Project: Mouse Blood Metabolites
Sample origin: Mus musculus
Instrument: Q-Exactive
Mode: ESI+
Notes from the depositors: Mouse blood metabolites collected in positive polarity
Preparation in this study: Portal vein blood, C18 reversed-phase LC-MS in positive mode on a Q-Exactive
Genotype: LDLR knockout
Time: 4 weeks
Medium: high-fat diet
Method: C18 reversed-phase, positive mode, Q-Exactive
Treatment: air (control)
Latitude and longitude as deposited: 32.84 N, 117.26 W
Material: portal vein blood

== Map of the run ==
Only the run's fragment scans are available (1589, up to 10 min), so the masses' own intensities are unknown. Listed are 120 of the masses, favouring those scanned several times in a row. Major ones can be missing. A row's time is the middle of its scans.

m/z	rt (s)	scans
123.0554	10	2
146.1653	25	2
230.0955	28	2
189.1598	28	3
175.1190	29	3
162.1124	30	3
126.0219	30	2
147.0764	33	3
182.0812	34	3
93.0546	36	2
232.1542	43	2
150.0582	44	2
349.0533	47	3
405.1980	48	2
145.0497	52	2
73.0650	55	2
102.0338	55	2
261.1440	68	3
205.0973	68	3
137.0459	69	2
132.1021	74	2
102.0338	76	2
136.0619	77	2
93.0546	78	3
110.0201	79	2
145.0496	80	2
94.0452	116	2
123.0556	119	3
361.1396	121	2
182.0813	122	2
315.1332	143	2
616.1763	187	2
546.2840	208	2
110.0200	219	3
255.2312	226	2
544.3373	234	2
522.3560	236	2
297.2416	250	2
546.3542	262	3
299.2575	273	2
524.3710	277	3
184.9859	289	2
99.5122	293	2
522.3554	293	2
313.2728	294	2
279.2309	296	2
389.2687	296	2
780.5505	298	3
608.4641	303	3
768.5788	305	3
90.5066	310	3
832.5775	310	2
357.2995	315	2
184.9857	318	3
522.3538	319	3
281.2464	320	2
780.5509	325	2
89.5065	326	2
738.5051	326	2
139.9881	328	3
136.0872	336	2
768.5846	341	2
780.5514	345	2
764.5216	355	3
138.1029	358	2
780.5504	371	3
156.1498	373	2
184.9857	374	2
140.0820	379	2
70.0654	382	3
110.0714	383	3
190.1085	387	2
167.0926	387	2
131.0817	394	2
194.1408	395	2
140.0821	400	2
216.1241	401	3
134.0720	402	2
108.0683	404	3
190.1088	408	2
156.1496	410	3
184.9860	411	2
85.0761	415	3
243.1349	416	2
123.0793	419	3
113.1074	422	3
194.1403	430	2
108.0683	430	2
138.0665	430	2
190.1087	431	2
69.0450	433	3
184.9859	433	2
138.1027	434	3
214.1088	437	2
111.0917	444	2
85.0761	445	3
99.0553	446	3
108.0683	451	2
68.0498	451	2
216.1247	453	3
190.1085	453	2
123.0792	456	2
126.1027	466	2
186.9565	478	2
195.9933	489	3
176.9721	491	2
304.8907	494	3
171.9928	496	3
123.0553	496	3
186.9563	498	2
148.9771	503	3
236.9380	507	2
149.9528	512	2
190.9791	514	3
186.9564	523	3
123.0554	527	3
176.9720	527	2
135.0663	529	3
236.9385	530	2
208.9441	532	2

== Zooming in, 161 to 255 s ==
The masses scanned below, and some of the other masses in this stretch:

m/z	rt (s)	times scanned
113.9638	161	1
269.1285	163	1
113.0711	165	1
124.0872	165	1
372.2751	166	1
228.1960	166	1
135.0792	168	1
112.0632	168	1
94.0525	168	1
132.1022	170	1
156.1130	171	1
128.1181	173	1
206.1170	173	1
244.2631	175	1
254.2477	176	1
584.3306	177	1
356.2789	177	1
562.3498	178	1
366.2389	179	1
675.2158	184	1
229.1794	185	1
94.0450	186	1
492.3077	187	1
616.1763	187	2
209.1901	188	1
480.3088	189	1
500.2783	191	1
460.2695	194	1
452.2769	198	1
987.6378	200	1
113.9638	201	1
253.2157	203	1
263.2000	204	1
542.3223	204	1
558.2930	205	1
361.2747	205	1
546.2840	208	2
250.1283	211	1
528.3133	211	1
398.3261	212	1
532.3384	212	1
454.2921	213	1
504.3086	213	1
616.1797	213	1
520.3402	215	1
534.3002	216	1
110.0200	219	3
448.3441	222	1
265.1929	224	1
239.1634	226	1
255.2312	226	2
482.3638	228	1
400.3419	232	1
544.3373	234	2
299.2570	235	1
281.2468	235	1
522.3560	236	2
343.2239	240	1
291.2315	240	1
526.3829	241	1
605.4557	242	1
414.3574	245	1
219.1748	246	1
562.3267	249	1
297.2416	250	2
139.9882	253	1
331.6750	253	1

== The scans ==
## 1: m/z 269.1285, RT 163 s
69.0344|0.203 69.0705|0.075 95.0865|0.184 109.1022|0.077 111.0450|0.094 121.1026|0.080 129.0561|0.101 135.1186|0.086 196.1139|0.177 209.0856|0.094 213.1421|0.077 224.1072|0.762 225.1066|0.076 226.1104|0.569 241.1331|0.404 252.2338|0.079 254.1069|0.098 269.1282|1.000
Likely formula C16H16N2O2 ([M+H]+, ion C16H17N2O2+).
Chance of each structure for C16H16N2O2 [M+H]+: CC1=CC(C)=NC1=C1C(=O)C(c2[nH]c(C)cc2C)C1=O (0.14); CC1=CC(=NN=C2C=C(C)C(=O)C(C)=C2)C=C(C)C1=O (in silico) (0.05); not listed (0.81)
Assigned peaks: 69.0344 C4H5O+; 69.0705 C5H9+; 95.0865 C7H11+ (loss of C9H6N2O2); 109.1022 C8H13+ (loss of C8H4N2O2); 111.0450 C6H7O2+ (loss of C10H10N2); 224.1072 C15H14NO+ (loss of CH3NO); 226.1104 C14H14N2O+•; 241.1331 C15H17N2O+ (loss of CO); 269.1282 C16H17N2O2+ precursor

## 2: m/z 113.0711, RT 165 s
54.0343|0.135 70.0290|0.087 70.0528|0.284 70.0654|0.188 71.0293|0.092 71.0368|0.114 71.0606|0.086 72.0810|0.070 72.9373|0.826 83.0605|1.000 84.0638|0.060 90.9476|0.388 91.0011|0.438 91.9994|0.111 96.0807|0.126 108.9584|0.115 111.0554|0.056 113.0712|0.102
Likely formula C5H8N2O ([M+H]+, ion C5H9N2O+).

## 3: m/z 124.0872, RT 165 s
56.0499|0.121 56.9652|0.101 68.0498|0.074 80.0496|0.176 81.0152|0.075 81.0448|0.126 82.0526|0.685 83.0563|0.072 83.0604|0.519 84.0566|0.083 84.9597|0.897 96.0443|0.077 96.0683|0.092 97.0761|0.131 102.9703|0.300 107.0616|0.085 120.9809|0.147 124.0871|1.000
Best ion formula, uncertain: C6H10N3+.
Assigned peaks: 56.0499 C3H6N+ (loss of C3H4N2); 68.0498 C4H6N+ (loss of C2H4N2); 80.0496 C5H6N+ (loss of CH4N2); 81.0448 C4H5N2+ (loss of C2H5N); 83.0604 C4H7N2+ (loss of C2H3N); 84.0566 C3H6N3+ (loss of C3H4); 97.0761 C5H9N2+ (loss of HCN); 124.0871 C6H10N3+ precursor

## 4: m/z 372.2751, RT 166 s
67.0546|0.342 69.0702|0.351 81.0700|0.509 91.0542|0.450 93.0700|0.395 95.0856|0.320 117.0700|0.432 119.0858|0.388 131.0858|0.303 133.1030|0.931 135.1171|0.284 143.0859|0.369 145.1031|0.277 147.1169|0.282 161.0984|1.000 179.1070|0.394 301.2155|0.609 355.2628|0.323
Likely formula C20H34O5 ([M+NH4]+, ion C20H38NO5+).
Chance of each structure for C20H34O5 [M+NH4]+: 13,14-dihydro-15-keto-PGF2alpha (LMFA03010027), CCCCCC(=O)CCC1C(O)CC(O)C1CC=CCCCC(=O)O (0.34); not listed (0.66)
Assigned peaks: 67.0546 C5H7+; 69.0702 C5H9+; 81.0700 C6H9+; 91.0542 C7H7+; 93.0700 C7H9+; 95.0856 C7H11+; 117.0700 C9H9+; 119.0858 C9H11+; 131.0858 C10H11+; 135.1171 C10H15+; 143.0859 C11H11+; 147.1169 C11H15+; 179.1070 C11H15O2+; 301.2155 C20H29O2+

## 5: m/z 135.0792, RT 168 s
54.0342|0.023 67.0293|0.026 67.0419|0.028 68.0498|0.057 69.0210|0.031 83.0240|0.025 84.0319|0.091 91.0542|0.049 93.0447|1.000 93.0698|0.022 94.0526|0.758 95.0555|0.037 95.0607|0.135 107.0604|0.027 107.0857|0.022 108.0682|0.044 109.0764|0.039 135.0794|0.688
Fragments with one fitting formula: 95.0607 C5H7N2+, 93.0447 C5H5N2+, 68.0498 C4H6N+.

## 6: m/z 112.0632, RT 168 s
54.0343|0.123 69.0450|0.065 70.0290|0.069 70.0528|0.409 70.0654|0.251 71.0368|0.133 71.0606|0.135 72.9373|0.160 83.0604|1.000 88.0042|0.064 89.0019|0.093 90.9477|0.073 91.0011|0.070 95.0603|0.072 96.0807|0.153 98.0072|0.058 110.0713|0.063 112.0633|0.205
Neutral losses: C2H2O to 70.0528. Fragments with one fitting formula: 95.0603 C5H7N2+, 83.0604 C4H7N2+, 71.0606 C3H7N2+, 70.0654 C4H8N+, 70.0290 C3H4NO+, 69.0450 C3H5N2+, 54.0343 C3H4N+.

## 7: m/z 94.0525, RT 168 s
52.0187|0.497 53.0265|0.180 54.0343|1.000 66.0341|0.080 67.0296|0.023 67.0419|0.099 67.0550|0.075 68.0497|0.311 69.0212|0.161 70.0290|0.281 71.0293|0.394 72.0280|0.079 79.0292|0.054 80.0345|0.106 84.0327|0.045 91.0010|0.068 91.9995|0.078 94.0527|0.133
Fragments with one fitting formula: 79.0292 C4H3N2+, 66.0341 C4H4N+, 54.0343 C3H4N+, 52.0187 C3H2N+.

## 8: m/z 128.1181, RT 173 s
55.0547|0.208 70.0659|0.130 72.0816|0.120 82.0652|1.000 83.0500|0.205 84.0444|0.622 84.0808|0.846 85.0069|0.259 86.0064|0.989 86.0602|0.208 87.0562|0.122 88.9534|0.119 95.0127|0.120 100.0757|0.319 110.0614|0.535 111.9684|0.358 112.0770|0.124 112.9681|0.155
Composition C6H14N3+; not identified further. A better scan would help confirm this. Some main peaks are unassigned, so the spectrum may be mixed.

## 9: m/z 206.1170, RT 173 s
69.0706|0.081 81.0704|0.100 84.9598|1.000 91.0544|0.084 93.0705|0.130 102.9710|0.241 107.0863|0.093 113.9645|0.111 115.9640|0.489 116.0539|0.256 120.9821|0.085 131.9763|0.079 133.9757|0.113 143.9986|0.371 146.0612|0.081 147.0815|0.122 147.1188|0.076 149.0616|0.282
Best ion formula, uncertain: C12H16NO2+. Some main peaks are unassigned, so the spectrum may be mixed.

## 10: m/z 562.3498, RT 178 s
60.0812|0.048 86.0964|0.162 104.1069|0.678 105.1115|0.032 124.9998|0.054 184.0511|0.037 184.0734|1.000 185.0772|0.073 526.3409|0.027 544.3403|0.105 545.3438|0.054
Probably PC 20:2, C28H52NO8P, as [M+H]+.
Assigned peaks: 60.0812 C3H10N+; 86.0964 C5H12N+; 104.1069 C5H14NO+; 124.9998 C2H6O4P+; 184.0734 C5H15NO4P+; 544.3403 C28H51NO7P+ (loss of H2O)

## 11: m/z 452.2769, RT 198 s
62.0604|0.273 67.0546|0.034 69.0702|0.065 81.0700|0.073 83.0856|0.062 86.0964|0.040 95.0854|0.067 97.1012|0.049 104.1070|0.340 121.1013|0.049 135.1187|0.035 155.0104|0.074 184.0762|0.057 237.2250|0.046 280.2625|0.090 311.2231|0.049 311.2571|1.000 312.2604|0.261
Composition C21H43NO7P+; not identified further.
Assigned peaks: 62.0604 C2H8NO+; 69.0702 C5H9+; 81.0700 C6H9+; 83.0856 C6H11+; 86.0964 C5H12N+; 95.0854 C7H11+; 97.1012 C7H13+; 104.1070 C5H14NO+; 121.1013 C9H13+; 155.0104 C3H8O5P+; 184.0762 C12H10NO+; 280.2625 C18H34NO+ (loss of C3H9O6P); 311.2231 C18H31O4+; 311.2571 C19H35O3+ (loss of C2H8NO4P)

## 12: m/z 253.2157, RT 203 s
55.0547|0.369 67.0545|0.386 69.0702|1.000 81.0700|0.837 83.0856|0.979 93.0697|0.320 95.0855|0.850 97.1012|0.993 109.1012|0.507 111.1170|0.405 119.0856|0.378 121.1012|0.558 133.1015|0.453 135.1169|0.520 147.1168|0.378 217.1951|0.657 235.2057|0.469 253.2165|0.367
Composition C16H29O2+; not identified further.
Assigned peaks: 55.0547 C4H7+ (loss of C12H22O2); 67.0545 C5H7+ (loss of C11H22O2); 69.0702 C5H9+ (loss of C11H20O2); 81.0700 C6H9+ (loss of C10H20O2); 83.0856 C6H11+ (loss of C10H18O2); 93.0697 C7H9+ (loss of C9H20O2); 95.0855 C7H11+ (loss of C9H18O2); 97.1012 C7H13+ (loss of C9H16O2); 109.1012 C8H13+ (loss of C8H16O2); 111.1170 C8H15+ (loss of C8H14O2); 119.0856 C9H11+; 121.1012 C9H13+ (loss of C7H16O2); 133.1015 C10H13+; 135.1169 C10H15+ (loss of C6H14O2); 217.1951 C16H25+ (loss of 2 H2O); 235.2057 C16H27O+ (loss of H2O); 253.2165 C16H29O2+ precursor

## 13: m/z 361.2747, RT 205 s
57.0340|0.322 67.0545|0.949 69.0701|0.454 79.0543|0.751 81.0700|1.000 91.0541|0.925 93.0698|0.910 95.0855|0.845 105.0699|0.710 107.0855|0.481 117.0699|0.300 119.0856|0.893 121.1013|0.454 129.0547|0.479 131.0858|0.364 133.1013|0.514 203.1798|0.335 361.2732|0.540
Composition C23H37O3+; not identified further.
Assigned peaks: 57.0340 C3H5O+; 67.0545 C5H7+; 69.0701 C5H9+; 79.0543 C6H7+; 81.0700 C6H9+; 91.0541 C7H7+; 93.0698 C7H9+; 95.0855 C7H11+; 105.0699 C8H9+; 107.0855 C8H11+; 117.0699 C9H9+; 119.0856 C9H11+; 121.1013 C9H13+; 129.0547 C6H9O3+; 131.0858 C10H11+; 133.1013 C10H13+; 203.1798 C15H23+ (loss of C8H14O3); 361.2732 C23H37O3+ precursor

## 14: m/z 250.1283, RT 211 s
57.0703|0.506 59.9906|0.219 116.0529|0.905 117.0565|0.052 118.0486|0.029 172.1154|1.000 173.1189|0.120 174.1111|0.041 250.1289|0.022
Likely formula C11H23NOS2 ([M+H]+, ion C11H24NOS2+).
Chance of each structure for C11H23NOS2 [M+H]+: 2-hydroxyethyl N,N-dibutylcarbamodithioate, CCCCN(CCCC)C(=S)SCCO (0.44); not listed (0.56)
Assigned peaks: 57.0703 C4H9+ (loss of C7H15NOS2); 59.9906 CH2NS+ (loss of C10H22OS); 116.0529 C5H10NS+ (loss of C6H14OS); 172.1154 C9H18NS+ (loss of C2H6OS); 250.1289 C11H24NOS2+ precursor

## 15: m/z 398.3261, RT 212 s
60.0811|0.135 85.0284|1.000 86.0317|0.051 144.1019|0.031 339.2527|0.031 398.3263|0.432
Composition C23H44NO4+; not identified further.
Assigned peaks: 60.0811 C3H10N+; 85.0284 C4H5O2+; 398.3263 C23H44NO4+ precursor

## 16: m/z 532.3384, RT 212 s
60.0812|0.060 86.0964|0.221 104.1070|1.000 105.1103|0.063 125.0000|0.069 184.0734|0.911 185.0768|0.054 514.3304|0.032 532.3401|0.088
Level 3: LPC 19:3 | C27H50NO7P | [M+H]+.
Assigned peaks: 60.0812 C3H10N+; 86.0964 C5H12N+; 104.1070 C5H14NO+; 125.0000 C2H6O4P+; 184.0734 C5H15NO4P+; 532.3401 C27H51NO7P+ precursor

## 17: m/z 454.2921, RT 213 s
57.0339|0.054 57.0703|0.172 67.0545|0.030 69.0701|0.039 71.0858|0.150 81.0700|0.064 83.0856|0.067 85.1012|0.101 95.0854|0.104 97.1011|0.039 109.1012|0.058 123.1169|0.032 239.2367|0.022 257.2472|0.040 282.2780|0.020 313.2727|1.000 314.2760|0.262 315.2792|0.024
LPE 16:0, C21H44NO7P, [M+H]+; lysophosphatidylethanolamine by its class-specific fragments. Branching and the place of the chain on the backbone are not determined.
Assigned peaks: 57.0339 C3H5O+; 57.0703 C4H9+; 71.0858 C5H11+; 81.0700 C6H9+; 83.0856 C6H11+; 85.1012 C6H13+; 95.0854 C7H11+; 109.1012 C8H13+; 313.2727 C19H37O3+ (loss of C2H8NO4P)

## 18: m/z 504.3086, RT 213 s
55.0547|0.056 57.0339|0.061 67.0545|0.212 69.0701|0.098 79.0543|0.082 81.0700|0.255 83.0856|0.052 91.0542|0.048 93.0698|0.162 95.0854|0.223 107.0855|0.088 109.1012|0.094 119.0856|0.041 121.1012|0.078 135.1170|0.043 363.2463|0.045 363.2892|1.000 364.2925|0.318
lysophosphatidylethanolamine; LPE 20:3; C25H46NO7P; [M+H]+.
Assigned peaks: 55.0547 C4H7+; 57.0339 C3H5O+; 67.0545 C5H7+; 69.0701 C5H9+; 79.0543 C6H7+; 81.0700 C6H9+; 83.0856 C6H11+; 91.0542 C7H7+; 93.0698 C7H9+; 95.0854 C7H11+; 107.0855 C8H11+; 109.1012 C8H13+; 119.0856 C9H11+; 121.1012 C9H13+; 135.1170 C10H15+; 363.2892 C23H39O3+ (loss of C2H8NO4P)

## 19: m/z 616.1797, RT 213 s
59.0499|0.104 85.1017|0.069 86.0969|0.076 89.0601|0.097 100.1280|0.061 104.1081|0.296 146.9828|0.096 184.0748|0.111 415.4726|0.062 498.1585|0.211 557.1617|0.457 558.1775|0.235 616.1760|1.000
Formula C26H26FN7O10 ([M+H]+), rings plus double bonds: 17. No structure assigned.
Assigned peaks: 59.0499 C3H7O+; 85.1017 C6H13+; 86.0969 C5H12N+; 89.0601 C4H9O2+; 104.1081 C5H14NO+; 146.9828 C3FN2O4+; 498.1585 C18H24N7O10+ (loss of C8H3F); 557.1617 C24H25N6O10+ (loss of C2H2FN); 558.1775 C24H25FN7O8+ (loss of C2H2O2); 616.1760 C26H27FN7O10+ precursor

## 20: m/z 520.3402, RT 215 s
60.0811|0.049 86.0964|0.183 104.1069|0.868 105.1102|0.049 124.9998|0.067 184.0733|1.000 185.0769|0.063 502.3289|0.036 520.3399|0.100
lysophosphatidylcholine; LPC 18:2; C26H50NO7P; [M+H]+.
Assigned peaks: 60.0811 C3H10N+; 86.0964 C5H12N+; 104.1069 C5H14NO+; 124.9998 C2H6O4P+; 184.0733 C5H15NO4P+; 520.3399 C26H51NO7P+ precursor

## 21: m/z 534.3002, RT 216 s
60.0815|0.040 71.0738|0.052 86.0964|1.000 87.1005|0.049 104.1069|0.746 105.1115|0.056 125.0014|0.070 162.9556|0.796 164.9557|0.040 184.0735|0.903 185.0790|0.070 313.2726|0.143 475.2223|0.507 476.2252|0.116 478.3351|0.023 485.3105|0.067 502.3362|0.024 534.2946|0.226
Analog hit: LPC 16:0 | [M+Na]+ | delta +15.9772 | +S -O. So [M+Na]+ of C24H50NO6PS. The link is tentative.
Assigned peaks: 60.0815 C3H10N+; 86.0964 C5H12N+; 104.1069 C5H14NO+; 313.2726 C19H37O3+; 475.2223 C21H41NaO6PS+ (loss of C3H9N); 534.2946 C24H50NNaO6PS+ precursor

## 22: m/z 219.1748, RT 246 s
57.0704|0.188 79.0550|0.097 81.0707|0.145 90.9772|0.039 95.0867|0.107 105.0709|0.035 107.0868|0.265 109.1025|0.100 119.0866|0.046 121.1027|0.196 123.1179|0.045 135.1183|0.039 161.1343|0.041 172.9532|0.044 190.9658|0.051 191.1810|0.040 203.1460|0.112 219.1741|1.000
Composition C15H23O+; not identified further. A better scan would help confirm this.

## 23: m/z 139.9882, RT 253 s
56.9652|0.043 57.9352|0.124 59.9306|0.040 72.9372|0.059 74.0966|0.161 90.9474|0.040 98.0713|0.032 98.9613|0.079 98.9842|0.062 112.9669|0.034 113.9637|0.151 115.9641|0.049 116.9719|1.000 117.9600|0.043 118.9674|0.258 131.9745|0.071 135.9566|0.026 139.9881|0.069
Reads as inorganic or metal-containing ion.

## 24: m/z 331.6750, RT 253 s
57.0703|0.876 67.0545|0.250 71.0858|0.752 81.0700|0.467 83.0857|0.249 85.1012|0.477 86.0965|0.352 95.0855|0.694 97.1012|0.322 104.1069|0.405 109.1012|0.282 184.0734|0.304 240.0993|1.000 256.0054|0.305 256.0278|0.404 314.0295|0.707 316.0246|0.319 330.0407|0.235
Fragments with one fitting formula: 109.1012 C8H13+, 104.1069 C5H14NO+, 97.1012 C7H13+, 95.0855 C7H11+, 86.0965 C5H12N+, 85.1012 C6H13+, 83.0857 C6H11+, 81.0700 C6H9+, 71.0858 C5H11+, 67.0545 C5H7+, 57.0703 C4H9+.

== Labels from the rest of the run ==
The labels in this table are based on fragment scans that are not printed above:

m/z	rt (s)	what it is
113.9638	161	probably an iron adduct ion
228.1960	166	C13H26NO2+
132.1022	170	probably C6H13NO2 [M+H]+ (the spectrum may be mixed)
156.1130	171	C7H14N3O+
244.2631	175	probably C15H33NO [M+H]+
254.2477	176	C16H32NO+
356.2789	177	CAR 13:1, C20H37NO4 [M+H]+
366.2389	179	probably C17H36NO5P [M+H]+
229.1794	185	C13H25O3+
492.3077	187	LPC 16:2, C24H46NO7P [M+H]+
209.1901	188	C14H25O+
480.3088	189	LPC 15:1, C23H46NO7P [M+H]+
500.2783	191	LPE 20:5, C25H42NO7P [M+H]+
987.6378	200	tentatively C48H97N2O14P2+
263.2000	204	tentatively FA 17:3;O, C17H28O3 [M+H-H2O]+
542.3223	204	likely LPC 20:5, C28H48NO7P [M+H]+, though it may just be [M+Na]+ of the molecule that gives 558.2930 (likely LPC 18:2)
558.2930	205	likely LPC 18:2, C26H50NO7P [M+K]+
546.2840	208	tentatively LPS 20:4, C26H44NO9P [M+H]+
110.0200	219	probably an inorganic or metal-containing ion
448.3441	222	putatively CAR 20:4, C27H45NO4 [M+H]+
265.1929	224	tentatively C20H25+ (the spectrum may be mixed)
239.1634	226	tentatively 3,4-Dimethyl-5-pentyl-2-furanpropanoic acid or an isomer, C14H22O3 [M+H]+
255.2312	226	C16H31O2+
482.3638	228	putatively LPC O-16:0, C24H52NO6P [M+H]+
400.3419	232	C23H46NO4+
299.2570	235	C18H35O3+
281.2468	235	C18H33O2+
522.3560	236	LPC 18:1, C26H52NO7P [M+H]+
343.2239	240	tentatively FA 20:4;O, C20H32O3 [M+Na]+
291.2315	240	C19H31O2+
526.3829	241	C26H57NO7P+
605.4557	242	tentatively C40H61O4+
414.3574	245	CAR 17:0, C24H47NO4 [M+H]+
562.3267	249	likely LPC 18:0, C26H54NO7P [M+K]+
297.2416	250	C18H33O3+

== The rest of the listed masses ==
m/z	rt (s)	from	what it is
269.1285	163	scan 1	probably C16H16N2O2 [M+H]+
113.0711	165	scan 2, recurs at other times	probably C5H8N2O [M+H]+ (perhaps background, or a peak's tail)
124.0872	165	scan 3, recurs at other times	tentatively C6H10N3+ (perhaps background, or a peak's tail)
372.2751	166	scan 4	probably C20H34O5 [M+NH4]+
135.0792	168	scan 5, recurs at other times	not assigned (perhaps background, or a peak's tail)
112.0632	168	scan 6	not assigned
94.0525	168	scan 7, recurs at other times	not assigned (perhaps background, or a peak's tail)
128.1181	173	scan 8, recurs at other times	probably C6H14N3+ (the spectrum may be mixed) (perhaps background, or a peak's tail)
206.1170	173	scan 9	tentatively C12H16NO2+ (the spectrum may be mixed)
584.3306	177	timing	probably [M+Na]+ of the molecule that gives 562.3498 (likely PC 20:2)
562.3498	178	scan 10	likely PC 20:2, C28H52NO8P [M+H]+
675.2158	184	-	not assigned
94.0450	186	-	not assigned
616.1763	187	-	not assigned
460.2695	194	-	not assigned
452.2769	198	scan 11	C21H43NO7P+
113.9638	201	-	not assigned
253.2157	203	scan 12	C16H29O2+
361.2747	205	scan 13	C23H37O3+
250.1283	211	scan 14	probably C11H23NOS2 [M+H]+
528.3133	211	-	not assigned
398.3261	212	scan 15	C23H44NO4+
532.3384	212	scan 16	LPC 19:3, C27H50NO7P [M+H]+
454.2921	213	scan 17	LPE 16:0, C21H44NO7P [M+H]+
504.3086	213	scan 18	LPE 20:3, C25H46NO7P [M+H]+
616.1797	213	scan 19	probably C26H26FN7O10 [M+H]+
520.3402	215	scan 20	LPC 18:2, C26H50NO7P [M+H]+
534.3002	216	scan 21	probably C24H50NO6PS [M+Na]+
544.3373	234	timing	probably [M+Na]+ of the molecule that gives 522.3560 (LPC 18:1)
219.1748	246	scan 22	probably C15H23O+
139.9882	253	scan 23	probably an inorganic or metal-containing ion
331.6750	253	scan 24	not assigned

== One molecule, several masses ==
- At 178 s, 2 masses probably come from one molecule, likely PC 20:2 (C28H52NO8P): 562.3498 [M+H]+ and 584.3306 [M+Na]+.
- At 236 s, 2 masses probably come from one molecule, LPC 18:1 (C26H52NO7P): 522.3560 [M+H]+ and 544.3373 [M+Na]+.